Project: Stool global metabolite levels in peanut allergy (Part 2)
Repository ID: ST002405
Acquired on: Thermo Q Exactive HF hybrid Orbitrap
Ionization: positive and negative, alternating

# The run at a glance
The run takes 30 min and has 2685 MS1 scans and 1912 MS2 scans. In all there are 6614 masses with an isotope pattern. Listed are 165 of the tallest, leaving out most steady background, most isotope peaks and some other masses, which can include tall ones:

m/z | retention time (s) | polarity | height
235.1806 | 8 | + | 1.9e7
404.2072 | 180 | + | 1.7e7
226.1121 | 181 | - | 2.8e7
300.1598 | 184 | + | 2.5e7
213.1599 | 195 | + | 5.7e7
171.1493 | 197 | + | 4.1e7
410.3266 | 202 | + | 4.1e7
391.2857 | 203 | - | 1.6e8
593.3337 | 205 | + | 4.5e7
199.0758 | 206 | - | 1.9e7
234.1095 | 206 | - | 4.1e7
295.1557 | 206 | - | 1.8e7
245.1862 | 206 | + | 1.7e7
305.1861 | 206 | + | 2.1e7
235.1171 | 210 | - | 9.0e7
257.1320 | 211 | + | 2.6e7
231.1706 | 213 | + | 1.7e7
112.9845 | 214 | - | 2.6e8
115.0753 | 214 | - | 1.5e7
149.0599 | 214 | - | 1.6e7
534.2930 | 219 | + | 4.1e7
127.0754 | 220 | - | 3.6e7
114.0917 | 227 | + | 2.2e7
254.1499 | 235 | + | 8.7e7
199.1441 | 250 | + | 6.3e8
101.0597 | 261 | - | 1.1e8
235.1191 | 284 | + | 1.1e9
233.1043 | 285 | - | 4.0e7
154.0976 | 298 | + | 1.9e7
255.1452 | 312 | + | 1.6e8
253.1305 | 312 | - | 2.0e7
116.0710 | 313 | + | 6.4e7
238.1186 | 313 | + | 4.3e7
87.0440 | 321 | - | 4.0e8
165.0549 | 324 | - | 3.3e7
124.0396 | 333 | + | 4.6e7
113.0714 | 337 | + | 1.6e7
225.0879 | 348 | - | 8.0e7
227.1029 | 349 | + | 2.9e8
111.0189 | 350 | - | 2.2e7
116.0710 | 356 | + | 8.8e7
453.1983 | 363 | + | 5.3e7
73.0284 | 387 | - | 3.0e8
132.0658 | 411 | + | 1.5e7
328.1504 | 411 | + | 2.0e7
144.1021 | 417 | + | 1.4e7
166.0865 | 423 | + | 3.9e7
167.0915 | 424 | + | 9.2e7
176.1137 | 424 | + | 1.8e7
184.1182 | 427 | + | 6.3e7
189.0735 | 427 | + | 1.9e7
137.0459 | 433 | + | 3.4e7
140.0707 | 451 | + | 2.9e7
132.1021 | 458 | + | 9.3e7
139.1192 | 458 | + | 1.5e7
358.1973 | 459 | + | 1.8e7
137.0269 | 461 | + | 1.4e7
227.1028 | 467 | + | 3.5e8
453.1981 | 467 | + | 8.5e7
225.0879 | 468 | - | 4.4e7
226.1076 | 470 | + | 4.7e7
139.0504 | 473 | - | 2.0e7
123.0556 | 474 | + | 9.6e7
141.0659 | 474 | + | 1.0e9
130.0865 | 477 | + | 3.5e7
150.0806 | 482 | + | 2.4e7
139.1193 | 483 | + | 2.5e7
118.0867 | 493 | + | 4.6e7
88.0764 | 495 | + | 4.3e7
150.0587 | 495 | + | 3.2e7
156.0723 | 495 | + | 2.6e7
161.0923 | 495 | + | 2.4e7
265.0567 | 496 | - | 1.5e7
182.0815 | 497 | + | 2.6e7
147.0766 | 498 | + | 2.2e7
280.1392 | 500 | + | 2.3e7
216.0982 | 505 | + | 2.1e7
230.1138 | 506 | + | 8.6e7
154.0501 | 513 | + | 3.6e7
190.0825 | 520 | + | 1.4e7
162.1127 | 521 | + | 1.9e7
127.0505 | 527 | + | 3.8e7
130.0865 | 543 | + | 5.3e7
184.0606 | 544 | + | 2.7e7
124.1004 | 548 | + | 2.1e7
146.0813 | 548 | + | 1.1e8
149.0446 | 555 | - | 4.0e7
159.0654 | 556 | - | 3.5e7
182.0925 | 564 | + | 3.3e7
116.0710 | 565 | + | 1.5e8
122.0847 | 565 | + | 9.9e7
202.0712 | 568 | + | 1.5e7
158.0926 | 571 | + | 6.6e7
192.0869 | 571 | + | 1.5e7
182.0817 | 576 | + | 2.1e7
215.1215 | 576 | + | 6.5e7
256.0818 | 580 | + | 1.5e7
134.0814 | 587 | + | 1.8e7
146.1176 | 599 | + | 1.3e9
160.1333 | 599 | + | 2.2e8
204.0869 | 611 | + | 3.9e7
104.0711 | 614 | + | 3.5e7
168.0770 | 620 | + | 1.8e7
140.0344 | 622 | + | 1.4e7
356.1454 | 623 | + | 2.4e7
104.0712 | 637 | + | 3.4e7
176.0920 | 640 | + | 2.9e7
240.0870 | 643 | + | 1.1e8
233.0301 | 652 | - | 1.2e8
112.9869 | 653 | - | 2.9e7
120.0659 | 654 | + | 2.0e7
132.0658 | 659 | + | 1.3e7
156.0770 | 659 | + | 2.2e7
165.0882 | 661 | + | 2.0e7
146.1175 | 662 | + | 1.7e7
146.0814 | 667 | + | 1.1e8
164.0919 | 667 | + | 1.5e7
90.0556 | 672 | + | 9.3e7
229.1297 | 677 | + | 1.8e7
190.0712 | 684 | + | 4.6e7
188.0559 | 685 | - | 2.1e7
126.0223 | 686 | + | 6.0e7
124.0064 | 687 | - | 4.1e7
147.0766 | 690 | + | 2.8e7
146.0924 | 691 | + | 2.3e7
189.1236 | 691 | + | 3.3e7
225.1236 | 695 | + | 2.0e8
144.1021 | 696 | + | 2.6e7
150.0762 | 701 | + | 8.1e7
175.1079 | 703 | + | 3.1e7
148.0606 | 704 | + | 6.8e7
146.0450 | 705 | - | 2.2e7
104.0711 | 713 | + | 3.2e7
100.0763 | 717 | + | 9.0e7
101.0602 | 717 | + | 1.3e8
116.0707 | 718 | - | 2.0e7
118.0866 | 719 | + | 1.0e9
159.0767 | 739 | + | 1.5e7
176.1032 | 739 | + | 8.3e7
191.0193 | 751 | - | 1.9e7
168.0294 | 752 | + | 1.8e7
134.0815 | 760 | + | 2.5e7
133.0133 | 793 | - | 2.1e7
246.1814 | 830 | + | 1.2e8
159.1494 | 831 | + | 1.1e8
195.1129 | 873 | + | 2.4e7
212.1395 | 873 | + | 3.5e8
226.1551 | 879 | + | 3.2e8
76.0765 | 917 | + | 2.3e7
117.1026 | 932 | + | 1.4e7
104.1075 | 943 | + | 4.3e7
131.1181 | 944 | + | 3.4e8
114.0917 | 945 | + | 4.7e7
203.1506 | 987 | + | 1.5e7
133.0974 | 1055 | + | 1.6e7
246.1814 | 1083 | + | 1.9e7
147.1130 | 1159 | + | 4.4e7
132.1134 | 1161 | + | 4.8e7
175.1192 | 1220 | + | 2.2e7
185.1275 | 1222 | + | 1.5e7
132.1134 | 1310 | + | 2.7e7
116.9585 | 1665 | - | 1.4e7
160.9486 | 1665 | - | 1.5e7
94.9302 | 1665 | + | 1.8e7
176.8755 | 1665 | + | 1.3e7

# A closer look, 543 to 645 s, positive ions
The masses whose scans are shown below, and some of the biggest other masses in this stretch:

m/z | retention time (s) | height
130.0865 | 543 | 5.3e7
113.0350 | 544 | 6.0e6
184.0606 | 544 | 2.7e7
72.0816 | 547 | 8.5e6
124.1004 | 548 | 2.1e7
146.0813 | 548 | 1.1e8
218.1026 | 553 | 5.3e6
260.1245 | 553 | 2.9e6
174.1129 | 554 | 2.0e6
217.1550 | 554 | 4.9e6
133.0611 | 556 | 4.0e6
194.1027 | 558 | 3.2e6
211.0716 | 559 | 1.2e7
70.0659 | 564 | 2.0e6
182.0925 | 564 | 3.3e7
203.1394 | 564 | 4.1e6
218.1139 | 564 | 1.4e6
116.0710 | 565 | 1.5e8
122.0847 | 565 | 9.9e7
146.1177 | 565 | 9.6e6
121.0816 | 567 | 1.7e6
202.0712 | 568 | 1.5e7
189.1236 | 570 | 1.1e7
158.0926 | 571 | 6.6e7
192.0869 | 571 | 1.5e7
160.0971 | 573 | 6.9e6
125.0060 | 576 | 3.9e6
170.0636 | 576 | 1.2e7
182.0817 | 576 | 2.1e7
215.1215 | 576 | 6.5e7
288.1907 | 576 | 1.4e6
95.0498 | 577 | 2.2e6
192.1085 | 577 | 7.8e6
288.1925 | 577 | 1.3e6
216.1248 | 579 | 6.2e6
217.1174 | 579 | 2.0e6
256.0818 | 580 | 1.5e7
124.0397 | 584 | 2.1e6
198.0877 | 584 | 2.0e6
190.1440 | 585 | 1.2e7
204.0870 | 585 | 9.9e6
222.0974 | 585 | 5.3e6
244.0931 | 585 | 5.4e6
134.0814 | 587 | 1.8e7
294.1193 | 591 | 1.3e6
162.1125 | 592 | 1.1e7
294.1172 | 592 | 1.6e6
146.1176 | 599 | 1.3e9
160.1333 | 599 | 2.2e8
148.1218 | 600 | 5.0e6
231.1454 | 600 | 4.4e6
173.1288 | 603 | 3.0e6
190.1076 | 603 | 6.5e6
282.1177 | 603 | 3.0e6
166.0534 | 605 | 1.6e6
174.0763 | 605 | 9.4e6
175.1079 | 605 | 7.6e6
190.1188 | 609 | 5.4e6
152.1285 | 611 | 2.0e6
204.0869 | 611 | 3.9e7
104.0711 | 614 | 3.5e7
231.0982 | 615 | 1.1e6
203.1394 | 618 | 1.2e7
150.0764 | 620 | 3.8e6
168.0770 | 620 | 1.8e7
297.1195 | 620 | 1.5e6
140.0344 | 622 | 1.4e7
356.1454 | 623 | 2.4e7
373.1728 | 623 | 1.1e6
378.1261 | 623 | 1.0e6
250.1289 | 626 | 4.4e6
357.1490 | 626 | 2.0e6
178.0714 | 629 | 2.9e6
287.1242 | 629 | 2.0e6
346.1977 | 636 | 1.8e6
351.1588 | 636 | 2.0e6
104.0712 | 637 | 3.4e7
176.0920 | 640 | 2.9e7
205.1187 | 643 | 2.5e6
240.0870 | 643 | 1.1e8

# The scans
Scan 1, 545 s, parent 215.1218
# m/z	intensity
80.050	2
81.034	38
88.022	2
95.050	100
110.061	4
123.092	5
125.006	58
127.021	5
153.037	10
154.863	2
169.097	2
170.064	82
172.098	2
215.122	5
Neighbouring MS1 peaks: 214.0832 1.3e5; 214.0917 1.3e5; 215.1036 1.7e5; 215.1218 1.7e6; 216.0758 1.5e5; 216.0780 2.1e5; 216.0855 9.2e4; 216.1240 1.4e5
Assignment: [M+H]+ of C10H18N2OS, probably CN(C)Cc1ccc(CSCCN)o1.
Chance of each structure for C10H18N2OS [M+H]+:
- CN(C)Cc1ccc(CSCCN)o1 0.73
- CCNSCc1ccc(CN(C)C)o1 0.04
- something else 0.23
Assigned peaks:
- 81.034 C5H5O+
- 95.050 C6H7O+
- 110.061 C6H8NO+
- 123.092 C7H11N2+
- 127.021 C6H7OS+
- 170.064 C8H12NOS+
- 215.122 precursor

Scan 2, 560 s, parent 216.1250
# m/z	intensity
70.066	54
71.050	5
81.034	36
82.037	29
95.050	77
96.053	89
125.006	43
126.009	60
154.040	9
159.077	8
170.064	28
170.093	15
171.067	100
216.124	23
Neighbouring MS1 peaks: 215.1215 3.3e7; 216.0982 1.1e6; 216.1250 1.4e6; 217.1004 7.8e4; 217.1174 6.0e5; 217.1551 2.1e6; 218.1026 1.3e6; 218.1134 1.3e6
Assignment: Precursor loses C2H7N to 171.067, C6H10O4 to 70.066. Fragments with one fitting formula: 95.050 C6H7O+, 81.034 C5H5O+, 71.050 C4H7O+, 70.066 C4H8N+.

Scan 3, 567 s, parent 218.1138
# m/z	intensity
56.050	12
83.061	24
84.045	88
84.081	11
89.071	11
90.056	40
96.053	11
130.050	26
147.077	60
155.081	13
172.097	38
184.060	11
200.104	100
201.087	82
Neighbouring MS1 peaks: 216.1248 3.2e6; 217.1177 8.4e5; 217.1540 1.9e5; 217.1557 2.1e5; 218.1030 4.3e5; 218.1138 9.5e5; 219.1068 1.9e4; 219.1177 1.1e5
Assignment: Tentatively Alanyl-l-glutamine, CC(N)C(=O)NC(CCC(N)=O)C(=O)O or a related isomer (C8H15N3O4, [M+H]+). Class: Carboxylic acids and derivatives.
Assigned peaks:
- 56.050 C3H6N+
- 83.061 C4H7N2+
- 84.045 C4H6NO+
- 84.081 C5H10N+
- 89.071 C3H9N2O+
- 90.056 C3H8NO2+
- 130.050 C5H8NO3+
- 147.077 C5H11N2O3+
- 155.081 C7H11N2O2+
- 200.104 C8H14N3O3+
- 201.087 C8H13N2O4+

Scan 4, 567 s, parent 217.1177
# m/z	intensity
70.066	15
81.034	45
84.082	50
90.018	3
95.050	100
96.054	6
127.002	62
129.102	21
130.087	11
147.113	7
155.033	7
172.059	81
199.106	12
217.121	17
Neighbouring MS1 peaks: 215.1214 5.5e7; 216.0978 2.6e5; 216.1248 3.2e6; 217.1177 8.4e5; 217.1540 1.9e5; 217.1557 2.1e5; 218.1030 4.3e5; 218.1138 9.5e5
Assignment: Precursor loses H2O to 199.106. Fragments with one fitting formula: 147.113 C6H15N2O2+, 130.087 C6H12NO2+, 129.102 C6H13N2O+, 95.050 C6H7O+, 84.082 C5H10N+, 81.034 C5H5O+, 70.066 C4H8N+.

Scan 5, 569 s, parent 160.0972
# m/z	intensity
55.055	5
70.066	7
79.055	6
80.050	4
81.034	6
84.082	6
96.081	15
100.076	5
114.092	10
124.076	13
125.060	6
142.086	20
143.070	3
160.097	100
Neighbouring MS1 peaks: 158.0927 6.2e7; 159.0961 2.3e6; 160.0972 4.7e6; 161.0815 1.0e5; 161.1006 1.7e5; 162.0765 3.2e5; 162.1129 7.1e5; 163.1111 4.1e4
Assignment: The ion is C7H14NO3+.
Chance of each structure:
- 5-amino-6-methylcyclohexane-1,2,3,4-tetrol, CC1C(N)C(O)C(O)C(O)C1O as [M+H-H2O]+ 0.07
- 4-amino-2,3-dihydroxycycloheptan-1-one, NC1CCCC(=O)C(O)C1O as [M+H]+ 0.03
- something else 0.90
Assigned peaks:
- 55.055 C4H7+
- 70.066 C4H8N+
- 79.055 C6H7+
- 80.050 C5H6N+
- 81.034 C5H5O+
- 84.082 C5H10N+
- 96.081 C6H10N+
- 100.076 C5H10NO+
- 114.092 C6H12NO+
- 124.076 C7H10NO+
- 125.060 C7H9O2+
- 142.086 C7H12NO2+
- 143.070 C7H11O3+
- 160.097 precursor

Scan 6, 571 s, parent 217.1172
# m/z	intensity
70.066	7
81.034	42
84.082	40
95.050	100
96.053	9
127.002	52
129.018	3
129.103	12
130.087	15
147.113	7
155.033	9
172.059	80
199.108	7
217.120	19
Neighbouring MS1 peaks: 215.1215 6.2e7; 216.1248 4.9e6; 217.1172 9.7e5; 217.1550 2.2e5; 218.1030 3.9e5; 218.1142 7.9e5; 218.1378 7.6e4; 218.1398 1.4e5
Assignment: Precursor loses C2H7N to 172.059. Fragments with one fitting formula: 147.113 C6H15N2O2+, 130.087 C6H12NO2+, 129.103 C6H13N2O+, 95.050 C6H7O+, 84.082 C5H10N+, 81.034 C5H5O+.

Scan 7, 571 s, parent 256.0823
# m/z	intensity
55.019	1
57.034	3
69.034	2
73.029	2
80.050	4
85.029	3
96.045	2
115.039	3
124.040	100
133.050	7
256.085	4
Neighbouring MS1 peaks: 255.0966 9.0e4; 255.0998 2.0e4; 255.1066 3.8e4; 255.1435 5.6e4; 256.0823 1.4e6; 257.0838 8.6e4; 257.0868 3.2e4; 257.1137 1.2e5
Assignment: [M]+ of C11H14NO6, probably ribosylnicotinic acid, O=C([O-])c1ccc[n+](C2OC(CO)C(O)C2O)c1.
Chance of each structure for C11H13NO6 [M]+:
- ribosylnicotinic acid, O=C([O-])c1ccc[n+](C2OC(CO)C(O)C2O)c1 0.83
- something else 0.17
Assigned peaks:
- 124.040 C6H6NO2+ (*[n+]1cccc(C(=O)[O-])c1)
- 133.050 C5H9O4+ (*C1OC(CO)C(O)C1O)
- 256.085 precursor

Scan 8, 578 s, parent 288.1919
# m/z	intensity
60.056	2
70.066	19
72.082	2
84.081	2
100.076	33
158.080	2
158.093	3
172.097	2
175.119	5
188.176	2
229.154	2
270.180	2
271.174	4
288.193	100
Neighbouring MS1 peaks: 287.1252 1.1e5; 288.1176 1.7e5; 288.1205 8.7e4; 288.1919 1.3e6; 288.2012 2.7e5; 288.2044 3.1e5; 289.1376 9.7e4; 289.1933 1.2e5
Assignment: [M+H]+ of C13H25N3O4; best candidate, uncertain: N1-acetyl,N8-succinylspermidine, CC(=O)NCCCNCCCCNC(=O)CCC(=O)O.
Chance of each structure for C13H25N3O4 [M+H]+:
- N1-acetyl,N8-succinylspermidine, CC(=O)NCCCNCCCCNC(=O)CCC(=O)O 0.64
- something else 0.36
Assigned peaks:
- 70.066 C4H8N+
- 72.082 C4H10N+
- 84.081 C5H10N+
- 100.076 C5H10NO+
- 158.093 C6H12N3O2+
- 172.097 C8H14NO3+
- 188.176 C9H22N3O+
- 288.193 precursor

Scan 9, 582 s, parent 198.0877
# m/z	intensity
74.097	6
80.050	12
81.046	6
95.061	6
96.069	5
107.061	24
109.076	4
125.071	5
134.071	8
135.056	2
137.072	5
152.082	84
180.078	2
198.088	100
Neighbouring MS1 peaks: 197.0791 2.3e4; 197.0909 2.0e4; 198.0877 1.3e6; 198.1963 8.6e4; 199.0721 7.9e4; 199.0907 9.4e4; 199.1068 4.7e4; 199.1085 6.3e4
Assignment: Level 3: related to the [M+H]+ ion of Nicotinuric acid, O=C(O)CNC(=O)c1cccnc1, with +H3N (+17.0265 Da). That gives C8H12N3O3+. The scaffold is a hypothesis.
Assigned peaks:
- 80.050 C5H6N+
- 81.046 C4H5N2+
- 95.061 C5H7N2+
- 107.061 C6H7N2+
- 109.076 C6H9N2+
- 125.071 C6H9N2O+
- 134.071 C7H8N3+
- 135.056 C7H7N2O+
- 137.072 C7H9N2O+
- 152.082 C7H10N3O+
- 180.078 C8H10N3O2+
- 198.088 precursor

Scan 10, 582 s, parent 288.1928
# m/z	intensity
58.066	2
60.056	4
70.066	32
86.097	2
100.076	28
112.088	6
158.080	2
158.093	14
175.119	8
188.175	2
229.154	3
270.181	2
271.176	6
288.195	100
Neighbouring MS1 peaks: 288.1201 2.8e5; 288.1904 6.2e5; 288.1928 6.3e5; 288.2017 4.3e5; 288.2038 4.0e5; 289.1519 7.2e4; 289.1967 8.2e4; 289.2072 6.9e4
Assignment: Tentative formulas, best first: C13H26N3O4+, score 0.70. If right, neutral C13H25N3O4, [M+H]+. If C13H26N3O4+: fragments: 270.181 C13H24N3O3+, 229.154 C11H21N2O3+, 188.175 C9H22N3O+, 158.093 C6H12N3O2+, 112.088 C5H10N3+, 100.076 C5H10NO+, 86.097 C5H12N+, 70.066 C4H8N+, 58.066 C3H8N+. The spectrum may be mixed.

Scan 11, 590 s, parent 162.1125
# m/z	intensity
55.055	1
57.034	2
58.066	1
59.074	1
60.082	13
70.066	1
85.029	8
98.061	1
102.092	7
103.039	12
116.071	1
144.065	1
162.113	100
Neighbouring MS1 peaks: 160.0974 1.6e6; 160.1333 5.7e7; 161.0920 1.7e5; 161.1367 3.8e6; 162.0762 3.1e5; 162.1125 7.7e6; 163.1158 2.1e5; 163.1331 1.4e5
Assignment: The ion is C7H16NO3+.
Assigned peaks:
- 55.055 C4H7+
- 57.034 C3H5O+
- 58.066 C3H8N+
- 60.082 C3H10N+
- 70.066 C4H8N+
- 85.029 C4H5O2+
- 98.061 C5H8NO+
- 102.092 C5H12NO+
- 103.039 C4H7O3+
- 116.071 C5H10NO2+
- 162.113 precursor

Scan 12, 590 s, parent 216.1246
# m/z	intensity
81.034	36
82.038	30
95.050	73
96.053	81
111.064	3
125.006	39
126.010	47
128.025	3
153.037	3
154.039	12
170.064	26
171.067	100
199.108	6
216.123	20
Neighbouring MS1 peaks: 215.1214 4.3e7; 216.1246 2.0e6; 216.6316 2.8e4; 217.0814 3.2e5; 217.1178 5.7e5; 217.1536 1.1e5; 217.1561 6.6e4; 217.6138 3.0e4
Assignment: Precursor loses C2H7N to 171.067. Fragments with one fitting formula: 171.067 C9H7N4+, 95.050 C6H7O+, 81.034 C5H5O+.

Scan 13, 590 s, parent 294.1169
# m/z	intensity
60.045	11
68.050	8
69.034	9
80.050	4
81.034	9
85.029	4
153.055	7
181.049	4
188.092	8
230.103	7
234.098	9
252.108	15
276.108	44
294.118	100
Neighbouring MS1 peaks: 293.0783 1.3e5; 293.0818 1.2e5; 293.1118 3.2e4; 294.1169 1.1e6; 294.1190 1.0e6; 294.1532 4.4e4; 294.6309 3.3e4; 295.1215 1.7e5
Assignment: Best ion formula, uncertain: C11H20NO8+.
Assigned peaks:
- 60.045 C2H6NO+
- 68.050 C4H6N+
- 69.034 C4H5O+
- 80.050 C5H6N+
- 81.034 C5H5O+
- 85.029 C4H5O2+
- 153.055 C8H9O3+
- 181.049 C9H9O4+
- 188.092 C8H14NO4+
- 230.103 C10H16NO5+
- 234.098 C9H16NO6+
- 252.108 C9H18NO7+
- 276.108 C11H18NO7+
- 294.118 precursor

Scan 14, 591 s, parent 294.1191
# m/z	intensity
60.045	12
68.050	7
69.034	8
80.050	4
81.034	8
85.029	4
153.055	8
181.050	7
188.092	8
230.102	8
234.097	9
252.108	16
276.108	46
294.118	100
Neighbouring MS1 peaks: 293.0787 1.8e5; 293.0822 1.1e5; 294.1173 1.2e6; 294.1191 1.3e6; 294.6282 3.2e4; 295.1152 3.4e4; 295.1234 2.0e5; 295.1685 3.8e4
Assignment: Likely formula C11H19NO8 ([M+H]+, ion C11H20NO8+).
Assigned peaks:
- 60.045 C2H6NO+
- 68.050 C4H6N+
- 69.034 C4H5O+
- 80.050 C5H6N+
- 81.034 C5H5O+
- 85.029 C4H5O2+
- 153.055 C8H9O3+
- 181.050 C9H9O4+
- 188.092 C8H14NO4+
- 230.102 C10H16NO5+
- 234.097 C9H16NO6+
- 252.108 C9H18NO7+
- 276.108 C11H18NO7+
- 294.118 precursor

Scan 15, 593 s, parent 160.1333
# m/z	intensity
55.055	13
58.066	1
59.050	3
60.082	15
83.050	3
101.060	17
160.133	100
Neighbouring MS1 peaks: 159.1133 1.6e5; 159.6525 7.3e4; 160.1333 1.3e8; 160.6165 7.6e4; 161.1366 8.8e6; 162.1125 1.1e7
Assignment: The ion is C8H18NO2+.
Assigned peaks:
- 55.055 C4H7+
- 58.066 C3H8N+
- 59.050 C3H7O+
- 60.082 C3H10N+
- 83.050 C5H7O+
- 101.060 C5H9O2+
- 160.133 precursor

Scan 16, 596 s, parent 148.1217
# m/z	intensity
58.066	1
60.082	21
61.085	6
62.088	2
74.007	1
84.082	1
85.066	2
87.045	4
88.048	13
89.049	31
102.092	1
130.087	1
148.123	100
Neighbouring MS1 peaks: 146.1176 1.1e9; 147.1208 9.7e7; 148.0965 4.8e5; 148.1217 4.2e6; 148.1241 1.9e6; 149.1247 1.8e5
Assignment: Precursor loses C3H9N to 89.049.

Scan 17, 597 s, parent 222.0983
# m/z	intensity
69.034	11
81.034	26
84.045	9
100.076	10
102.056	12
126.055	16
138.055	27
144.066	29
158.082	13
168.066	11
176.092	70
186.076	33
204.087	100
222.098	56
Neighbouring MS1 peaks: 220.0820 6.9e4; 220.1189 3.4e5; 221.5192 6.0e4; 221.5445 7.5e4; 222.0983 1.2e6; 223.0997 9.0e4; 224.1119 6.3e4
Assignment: Likely formula C8H15NO6 ([M+H]+, ion C8H16NO6+).
Assigned peaks:
- 69.034 C4H5O+
- 81.034 C5H5O+
- 84.045 C4H6NO+
- 100.076 C5H10NO+
- 102.056 C4H8NO2+
- 126.055 C6H8NO2+
- 138.055 C7H8NO2+
- 144.066 C6H10NO3+
- 158.082 C7H12NO3+
- 168.066 C8H10NO3+
- 176.092 C7H14NO4+
- 186.076 C8H12NO4+
- 204.087 C8H14NO5+
- 222.098 precursor

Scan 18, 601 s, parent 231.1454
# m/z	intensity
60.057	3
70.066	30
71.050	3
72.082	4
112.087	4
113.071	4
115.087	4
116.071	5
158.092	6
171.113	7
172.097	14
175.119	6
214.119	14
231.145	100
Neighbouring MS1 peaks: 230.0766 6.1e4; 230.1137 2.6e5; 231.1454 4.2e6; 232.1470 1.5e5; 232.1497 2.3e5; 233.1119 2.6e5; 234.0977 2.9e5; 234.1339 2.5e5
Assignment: Likely formula C9H18N4O3 ([M+H]+, ion C9H19N4O3+).
Assigned peaks:
- 70.066 C4H8N+
- 71.050 C4H7O+
- 72.082 C4H10N+
- 112.087 C5H10N3+
- 113.071 C5H9N2O+
- 115.087 C5H11N2O+
- 116.071 C5H10NO2+
- 158.092 C6H12N3O2+
- 171.113 C8H15N2O2+
- 172.097 C8H14NO3+
- 175.119 C6H15N4O2+
- 214.119 C9H16N3O3+
- 231.145 precursor

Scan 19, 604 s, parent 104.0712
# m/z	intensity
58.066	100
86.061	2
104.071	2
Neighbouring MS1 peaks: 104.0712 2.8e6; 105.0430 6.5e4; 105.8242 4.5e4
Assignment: Likely formula C4H9NO2 ([M+H]+, ion C4H10NO2+).
Chance of each structure for C4H9NO2 [M+H]+:
- 2-aminobutyric acid, CCC(N)C(=O)O 0.08
- 3-aminoisobutanoic acid, CC(CN)C(=O)O 0.05
- N-Methyl-alanine, CNC(C)C(=O)O 0.04
- something else 0.83
Assigned peaks:
- 58.066 C3H8N+
- 104.071 precursor

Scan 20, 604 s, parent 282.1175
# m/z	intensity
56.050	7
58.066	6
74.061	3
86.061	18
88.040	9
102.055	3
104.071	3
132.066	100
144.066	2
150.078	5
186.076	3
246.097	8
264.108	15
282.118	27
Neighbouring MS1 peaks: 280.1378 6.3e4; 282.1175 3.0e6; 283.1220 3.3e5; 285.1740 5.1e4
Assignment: Likely formula C10H19NO8 ([M+H]+, ion C10H20NO8+). Class: Carboxylic acids and derivatives.
Chance of each structure for C10H19NO8 [M+H]+:
- N-(1-Deoxy-1-fructosyl)threonine, CC(O)C(NCC1(O)OC(CO)C(O)C1O)C(=O)O 0.09
- CC(O)C(NCC1(O)OCC(O)C(O)C1O)C(=O)O 0.05
- CC(O)C(NCC(=O)C(O)C(O)C(O)CO)C(=O)O 0.05
- something else 0.81
Assigned peaks:
- 56.050 C3H6N+
- 58.066 C3H8N+
- 86.061 C4H8NO+
- 88.040 C3H6NO2+
- 132.066 C5H10NO3+
- 246.097 C10H16NO6+
- 264.108 C10H18NO7+
- 282.118 precursor

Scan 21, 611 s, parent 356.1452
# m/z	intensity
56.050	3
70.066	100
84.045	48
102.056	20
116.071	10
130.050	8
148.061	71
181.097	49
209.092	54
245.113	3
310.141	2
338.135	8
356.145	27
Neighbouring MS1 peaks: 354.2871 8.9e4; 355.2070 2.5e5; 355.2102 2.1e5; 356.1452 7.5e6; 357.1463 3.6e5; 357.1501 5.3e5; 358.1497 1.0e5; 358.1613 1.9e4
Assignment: Likely formula C15H21N3O7 ([M+H]+, ion C15H22N3O7+).
Chance of each structure:
- O=C(O)CCC(NC(=O)C1CCCN1C(=O)C1CCC(=O)N1)C(=O)O as [M+H]+ (in silico) 0.18
- Glu-Pro-Glu, NC(CCC(=O)O)C(=O)N1CCCC1C(=O)NC(CCC(=O)O)C(=O)O as [M+H-H2O]+ 0.04
- something else 0.78
Assigned peaks:
- 70.066 C4H8N+
- 84.045 C4H6NO+
- 102.056 C4H8NO2+
- 116.071 C5H10NO2+
- 130.050 C5H8NO3+
- 148.061 C5H10NO4+
- 181.097 C9H13N2O2+
- 209.092 C10H13N2O3+
- 338.135 C15H20N3O6+
- 356.145 precursor

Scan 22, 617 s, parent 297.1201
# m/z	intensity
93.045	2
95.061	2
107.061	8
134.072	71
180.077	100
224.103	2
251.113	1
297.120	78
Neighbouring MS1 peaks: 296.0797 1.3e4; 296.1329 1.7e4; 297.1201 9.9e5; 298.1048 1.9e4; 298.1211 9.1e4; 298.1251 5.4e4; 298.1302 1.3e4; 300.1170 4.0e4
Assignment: Likely formula C12H16N4O5 ([M+H]+, ion C12H17N4O5+). Class: Carboxylic acids and derivatives.
Assigned peaks:
- 107.061 C6H7N2+
- 134.072 C7H8N3+
- 180.077 C8H10N3O2+
- 297.120 precursor

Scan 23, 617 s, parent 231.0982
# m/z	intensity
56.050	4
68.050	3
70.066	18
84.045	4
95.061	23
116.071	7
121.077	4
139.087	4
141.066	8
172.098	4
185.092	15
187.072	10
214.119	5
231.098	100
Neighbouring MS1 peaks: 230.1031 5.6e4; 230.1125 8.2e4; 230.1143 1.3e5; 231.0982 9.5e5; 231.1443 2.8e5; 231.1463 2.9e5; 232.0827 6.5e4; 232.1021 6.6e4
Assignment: Best ion formula, uncertain: C9H15N2O5+.
Assigned peaks:
- 56.050 C3H6N+
- 68.050 C4H6N+
- 70.066 C4H8N+
- 84.045 C4H6NO+
- 95.061 C5H7N2+
- 116.071 C5H10NO2+
- 121.077 C7H9N2+
- 139.087 C7H11N2O+
- 141.066 C6H9N2O2+
- 172.098 C8H14NO3+
- 185.092 C8H13N2O3+
- 187.072 C7H11N2O4+
- 231.098 precursor

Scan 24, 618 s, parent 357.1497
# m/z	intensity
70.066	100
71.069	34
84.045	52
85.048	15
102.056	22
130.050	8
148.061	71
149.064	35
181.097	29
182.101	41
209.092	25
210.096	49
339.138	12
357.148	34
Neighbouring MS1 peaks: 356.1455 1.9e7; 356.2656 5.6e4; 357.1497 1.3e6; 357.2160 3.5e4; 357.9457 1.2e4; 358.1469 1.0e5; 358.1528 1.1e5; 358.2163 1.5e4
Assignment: Fragments with one fitting formula: 130.050 C5H8NO3+, 102.056 C4H8NO2+, 84.045 C4H6NO+, 70.066 C4H8N+. Tentative formulas, best first: C16H25N2O5S+, score 0.12.

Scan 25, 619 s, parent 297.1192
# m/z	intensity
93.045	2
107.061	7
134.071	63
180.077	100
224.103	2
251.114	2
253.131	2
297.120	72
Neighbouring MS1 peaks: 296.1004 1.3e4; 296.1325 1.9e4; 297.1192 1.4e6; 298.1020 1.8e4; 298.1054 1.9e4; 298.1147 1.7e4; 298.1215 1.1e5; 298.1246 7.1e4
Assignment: Likely formula C12H16N4O5 ([M+H]+, ion C12H17N4O5+).
Assigned peaks:
- 107.061 C6H7N2+
- 134.071 C7H8N3+
- 180.077 C8H10N3O2+
- 297.120 precursor

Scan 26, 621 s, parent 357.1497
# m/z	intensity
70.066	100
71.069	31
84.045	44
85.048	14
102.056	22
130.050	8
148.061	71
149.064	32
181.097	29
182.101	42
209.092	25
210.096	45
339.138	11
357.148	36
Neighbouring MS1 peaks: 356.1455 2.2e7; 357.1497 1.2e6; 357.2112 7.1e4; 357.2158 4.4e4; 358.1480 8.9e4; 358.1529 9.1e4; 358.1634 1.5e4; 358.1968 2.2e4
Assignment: Fragments with one fitting formula: 130.050 C5H8NO3+, 102.056 C4H8NO2+, 84.045 C4H6NO+, 70.066 C4H8N+.

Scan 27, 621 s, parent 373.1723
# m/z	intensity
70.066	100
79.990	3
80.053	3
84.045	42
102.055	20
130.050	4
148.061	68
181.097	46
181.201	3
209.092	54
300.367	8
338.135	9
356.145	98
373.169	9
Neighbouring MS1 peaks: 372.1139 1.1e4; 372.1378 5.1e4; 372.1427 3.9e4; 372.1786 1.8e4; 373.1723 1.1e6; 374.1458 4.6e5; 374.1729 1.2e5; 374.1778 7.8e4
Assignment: Comes out with scan 21, and together they fit one molecule, C15H21N3O7, as [M+H]+ there and [M+NH4]+ here. The ion is then C15H25N4O7+.
Assigned peaks:
- 70.066 C4H8N+
- 84.045 C4H6NO+
- 102.055 C4H8NO2+
- 130.050 C5H8NO3+
- 148.061 C5H10NO4+
- 181.097 C9H13N2O2+
- 209.092 C10H13N2O3+
- 338.135 C15H20N3O6+
- 356.145 C15H22N3O7+
- 373.169 precursor

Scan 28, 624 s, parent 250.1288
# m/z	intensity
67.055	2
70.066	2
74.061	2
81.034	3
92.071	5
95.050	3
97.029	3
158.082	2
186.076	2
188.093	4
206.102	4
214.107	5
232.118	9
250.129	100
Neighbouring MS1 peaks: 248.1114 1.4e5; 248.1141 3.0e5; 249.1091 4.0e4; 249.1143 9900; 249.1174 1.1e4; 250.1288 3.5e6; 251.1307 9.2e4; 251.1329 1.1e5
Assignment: The ion is C10H20NO6+.
Assigned peaks:
- 67.055 C5H7+
- 70.066 C4H8N+
- 74.061 C3H8NO+
- 81.034 C5H5O+
- 92.071 C3H10NO2+
- 95.050 C6H7O+
- 97.029 C5H5O2+
- 158.082 C7H12NO3+
- 186.076 C8H12NO4+
- 188.093 C8H14NO4+
- 206.102 C8H16NO5+
- 214.107 C10H16NO4+
- 232.118 C10H18NO5+
- 250.129 precursor

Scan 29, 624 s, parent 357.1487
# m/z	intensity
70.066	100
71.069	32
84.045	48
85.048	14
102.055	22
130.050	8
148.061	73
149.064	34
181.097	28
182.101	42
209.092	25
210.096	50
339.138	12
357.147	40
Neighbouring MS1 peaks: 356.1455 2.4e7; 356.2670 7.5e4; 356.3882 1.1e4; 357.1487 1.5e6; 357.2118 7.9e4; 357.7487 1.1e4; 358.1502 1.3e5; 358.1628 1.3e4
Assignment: Likely formula C15H21N3O7 ([M+H]+, ion C15H22N3O7+). What was isolated is the M+1 isotope of that ion.

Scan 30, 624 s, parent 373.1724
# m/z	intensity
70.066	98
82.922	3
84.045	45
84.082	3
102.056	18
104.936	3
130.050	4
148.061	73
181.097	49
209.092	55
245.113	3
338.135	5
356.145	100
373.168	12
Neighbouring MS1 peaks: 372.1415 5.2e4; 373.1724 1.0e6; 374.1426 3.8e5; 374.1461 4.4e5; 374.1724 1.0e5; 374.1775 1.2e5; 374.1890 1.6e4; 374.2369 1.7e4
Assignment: This mass peaks at the same time as that of scan 21, and the two masses fit one molecule, C15H21N3O7, as [M+H]+ there and [M+NH4]+ here. That would make the ion C15H25N4O7+.
Assigned peaks:
- 70.066 C4H8N+
- 84.045 C4H6NO+
- 102.056 C4H8NO2+
- 130.050 C5H8NO3+
- 148.061 C5H10NO4+
- 181.097 C9H13N2O2+
- 209.092 C10H13N2O3+
- 338.135 C15H20N3O6+
- 356.145 C15H22N3O7+

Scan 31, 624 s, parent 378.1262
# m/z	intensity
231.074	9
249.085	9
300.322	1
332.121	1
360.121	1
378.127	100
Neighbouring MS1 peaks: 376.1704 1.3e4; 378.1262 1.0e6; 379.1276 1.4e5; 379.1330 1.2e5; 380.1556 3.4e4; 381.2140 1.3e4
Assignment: This mass peaks at the same time as that of scan 21, and together they fit one molecule, C15H21N3O7, as [M+H]+ there and [M+Na]+ here. The ion is then C15H21N3NaO7+.
Chance of each structure for C15H21N3O7 [M+Na]+:
- O=C(O)CCC(NC(=O)CCC1NC(=O)C2CCCN2C1=O)C(=O)O (in silico) 0.07
- O=C(O)CCC(NC(=O)C1CCCN1C(=O)C1CCC(=O)N1)C(=O)O (in silico) 0.04
- something else 0.89
Assigned peaks:
- 231.074 C10H12N2NaO3+
- 249.085 C10H14N2NaO4+
- 332.121 C14H19N3NaO5+
- 378.127 precursor

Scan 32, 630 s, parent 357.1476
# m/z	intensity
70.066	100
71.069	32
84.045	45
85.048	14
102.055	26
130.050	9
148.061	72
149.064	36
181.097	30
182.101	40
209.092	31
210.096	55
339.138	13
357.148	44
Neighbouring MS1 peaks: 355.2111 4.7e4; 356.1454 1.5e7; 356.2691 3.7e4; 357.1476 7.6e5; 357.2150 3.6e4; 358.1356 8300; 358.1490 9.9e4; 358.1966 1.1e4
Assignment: Precursor loses H2O to 339.138. Fragments with one fitting formula: 130.050 C5H8NO3+, 102.055 C4H8NO2+, 84.045 C4H6NO+, 70.066 C4H8N+. Tentative formulas, best first: C16H25N2O5S+, score 0.25.

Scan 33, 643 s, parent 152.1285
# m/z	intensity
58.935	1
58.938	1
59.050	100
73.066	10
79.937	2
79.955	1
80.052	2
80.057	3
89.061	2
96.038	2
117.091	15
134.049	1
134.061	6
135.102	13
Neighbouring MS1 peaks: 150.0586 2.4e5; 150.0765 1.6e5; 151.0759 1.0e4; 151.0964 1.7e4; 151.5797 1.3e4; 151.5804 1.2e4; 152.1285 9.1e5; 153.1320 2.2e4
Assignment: Best ion formula, uncertain: C6H18NO3+. This spectrum alone may not be enough to confirm it.
Assigned peaks:
- 59.050 C3H7O+
- 73.066 C4H9O+
- 117.091 C6H13O2+
- 135.102 C6H15O3+

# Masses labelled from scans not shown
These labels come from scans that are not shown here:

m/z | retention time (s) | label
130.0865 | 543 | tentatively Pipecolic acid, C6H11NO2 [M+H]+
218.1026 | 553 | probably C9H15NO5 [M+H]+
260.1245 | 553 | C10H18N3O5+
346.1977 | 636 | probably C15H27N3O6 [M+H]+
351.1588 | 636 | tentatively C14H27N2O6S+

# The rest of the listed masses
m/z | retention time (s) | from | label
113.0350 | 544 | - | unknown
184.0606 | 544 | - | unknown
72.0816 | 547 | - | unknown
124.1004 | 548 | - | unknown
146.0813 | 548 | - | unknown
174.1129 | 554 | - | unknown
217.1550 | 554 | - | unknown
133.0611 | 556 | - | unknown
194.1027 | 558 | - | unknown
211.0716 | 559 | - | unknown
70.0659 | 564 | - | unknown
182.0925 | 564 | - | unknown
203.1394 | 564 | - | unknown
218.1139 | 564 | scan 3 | tentatively Alanyl-l-glutamine or an isomer, C8H15N3O4 [M+H]+
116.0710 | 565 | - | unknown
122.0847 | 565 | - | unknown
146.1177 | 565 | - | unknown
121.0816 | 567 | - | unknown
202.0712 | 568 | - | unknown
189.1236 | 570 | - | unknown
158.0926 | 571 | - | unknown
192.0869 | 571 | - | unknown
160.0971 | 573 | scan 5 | C7H14NO3+
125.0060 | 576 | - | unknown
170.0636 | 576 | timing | probably an in-source fragment of the molecule that gives 215.1215 (likely CN(C)Cc1ccc(CSCCN)o1)
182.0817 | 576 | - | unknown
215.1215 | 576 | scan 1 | likely CN(C)Cc1ccc(CSCCN)o1, C10H18N2OS [M+H]+
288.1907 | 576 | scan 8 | tentatively N1-acetyl,N8-succinylspermidine, C13H25N3O4 [M+H]+
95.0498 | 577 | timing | probably an in-source fragment of the molecule that gives 215.1215 (likely CN(C)Cc1ccc(CSCCN)o1)
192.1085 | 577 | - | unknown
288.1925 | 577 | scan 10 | unknown
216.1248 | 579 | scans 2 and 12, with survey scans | probably an isotope peak of 215.1215
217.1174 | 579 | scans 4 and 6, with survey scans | probably an isotope peak of 215.1215
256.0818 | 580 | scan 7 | likely ribosylnicotinic acid, C11H14NO6 [M]+
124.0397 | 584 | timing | probably an in-source fragment of the molecule that gives 256.0818 (likely ribosylnicotinic acid)
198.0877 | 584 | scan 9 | C8H12N3O3+
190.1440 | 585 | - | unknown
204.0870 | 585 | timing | probably [M+H-H2O]+ of the molecule that gives 222.0974 (C8H15NO6)
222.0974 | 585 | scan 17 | probably C8H15NO6 [M+H]+
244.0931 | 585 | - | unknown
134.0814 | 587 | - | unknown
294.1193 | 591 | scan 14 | probably C11H19NO8 [M+H]+
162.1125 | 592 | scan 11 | C7H16NO3+
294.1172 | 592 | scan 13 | tentatively C11H20NO8+
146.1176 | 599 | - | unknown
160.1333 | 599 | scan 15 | C8H18NO2+
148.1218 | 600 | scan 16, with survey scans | probably an isotope peak of 146.1176
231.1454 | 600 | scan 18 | probably C9H18N4O3 [M+H]+
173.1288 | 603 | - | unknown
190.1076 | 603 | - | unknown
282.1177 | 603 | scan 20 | probably C10H19NO8 [M+H]+
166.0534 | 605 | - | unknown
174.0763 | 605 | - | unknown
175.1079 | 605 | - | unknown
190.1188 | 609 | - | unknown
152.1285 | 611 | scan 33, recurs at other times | tentatively C6H18NO3+ (perhaps background, or a peak's tail)
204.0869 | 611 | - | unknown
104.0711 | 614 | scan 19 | probably C4H9NO2 [M+H]+
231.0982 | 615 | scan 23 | tentatively C9H15N2O5+
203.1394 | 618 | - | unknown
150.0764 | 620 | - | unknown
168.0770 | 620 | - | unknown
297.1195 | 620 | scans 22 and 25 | probably C12H16N4O5 [M+H]+
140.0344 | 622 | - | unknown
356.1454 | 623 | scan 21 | probably C15H21N3O7 [M+H]+
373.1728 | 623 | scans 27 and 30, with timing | probably [M+NH4]+ of the molecule that gives 356.1454 (C15H21N3O7)
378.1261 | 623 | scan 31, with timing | probably [M+Na]+ of the molecule that gives 356.1454 (C15H21N3O7)
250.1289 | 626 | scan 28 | C10H20NO6+
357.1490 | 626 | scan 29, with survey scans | probably an isotope peak of 356.1454
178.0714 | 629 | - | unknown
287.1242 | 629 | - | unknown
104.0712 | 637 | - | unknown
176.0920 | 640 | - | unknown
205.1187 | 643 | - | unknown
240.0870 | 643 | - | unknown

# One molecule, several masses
- At 576 s, 3 masses probably come from one molecule, likely CN(C)Cc1ccc(CSCCN)o1 (C10H18N2OS): 215.1215 [M+H]+, 95.0498 fragment and 170.0636 fragment.
- At 580 s, 2 masses probably come from one molecule, likely ribosylnicotinic acid (C11H14NO6): 256.0818 [M]+ and 124.0397 fragment.
- At 585 s, 2 masses probably come from one molecule, C8H15NO6: 222.0974 [M+H]+ and 204.0870 [M+H-H2O]+.
- At 623 s, 3 masses probably come from one molecule, C15H21N3O7: 356.1454 [M+H]+, 378.1261 [M+Na]+ and 373.1728 [M+NH4]+.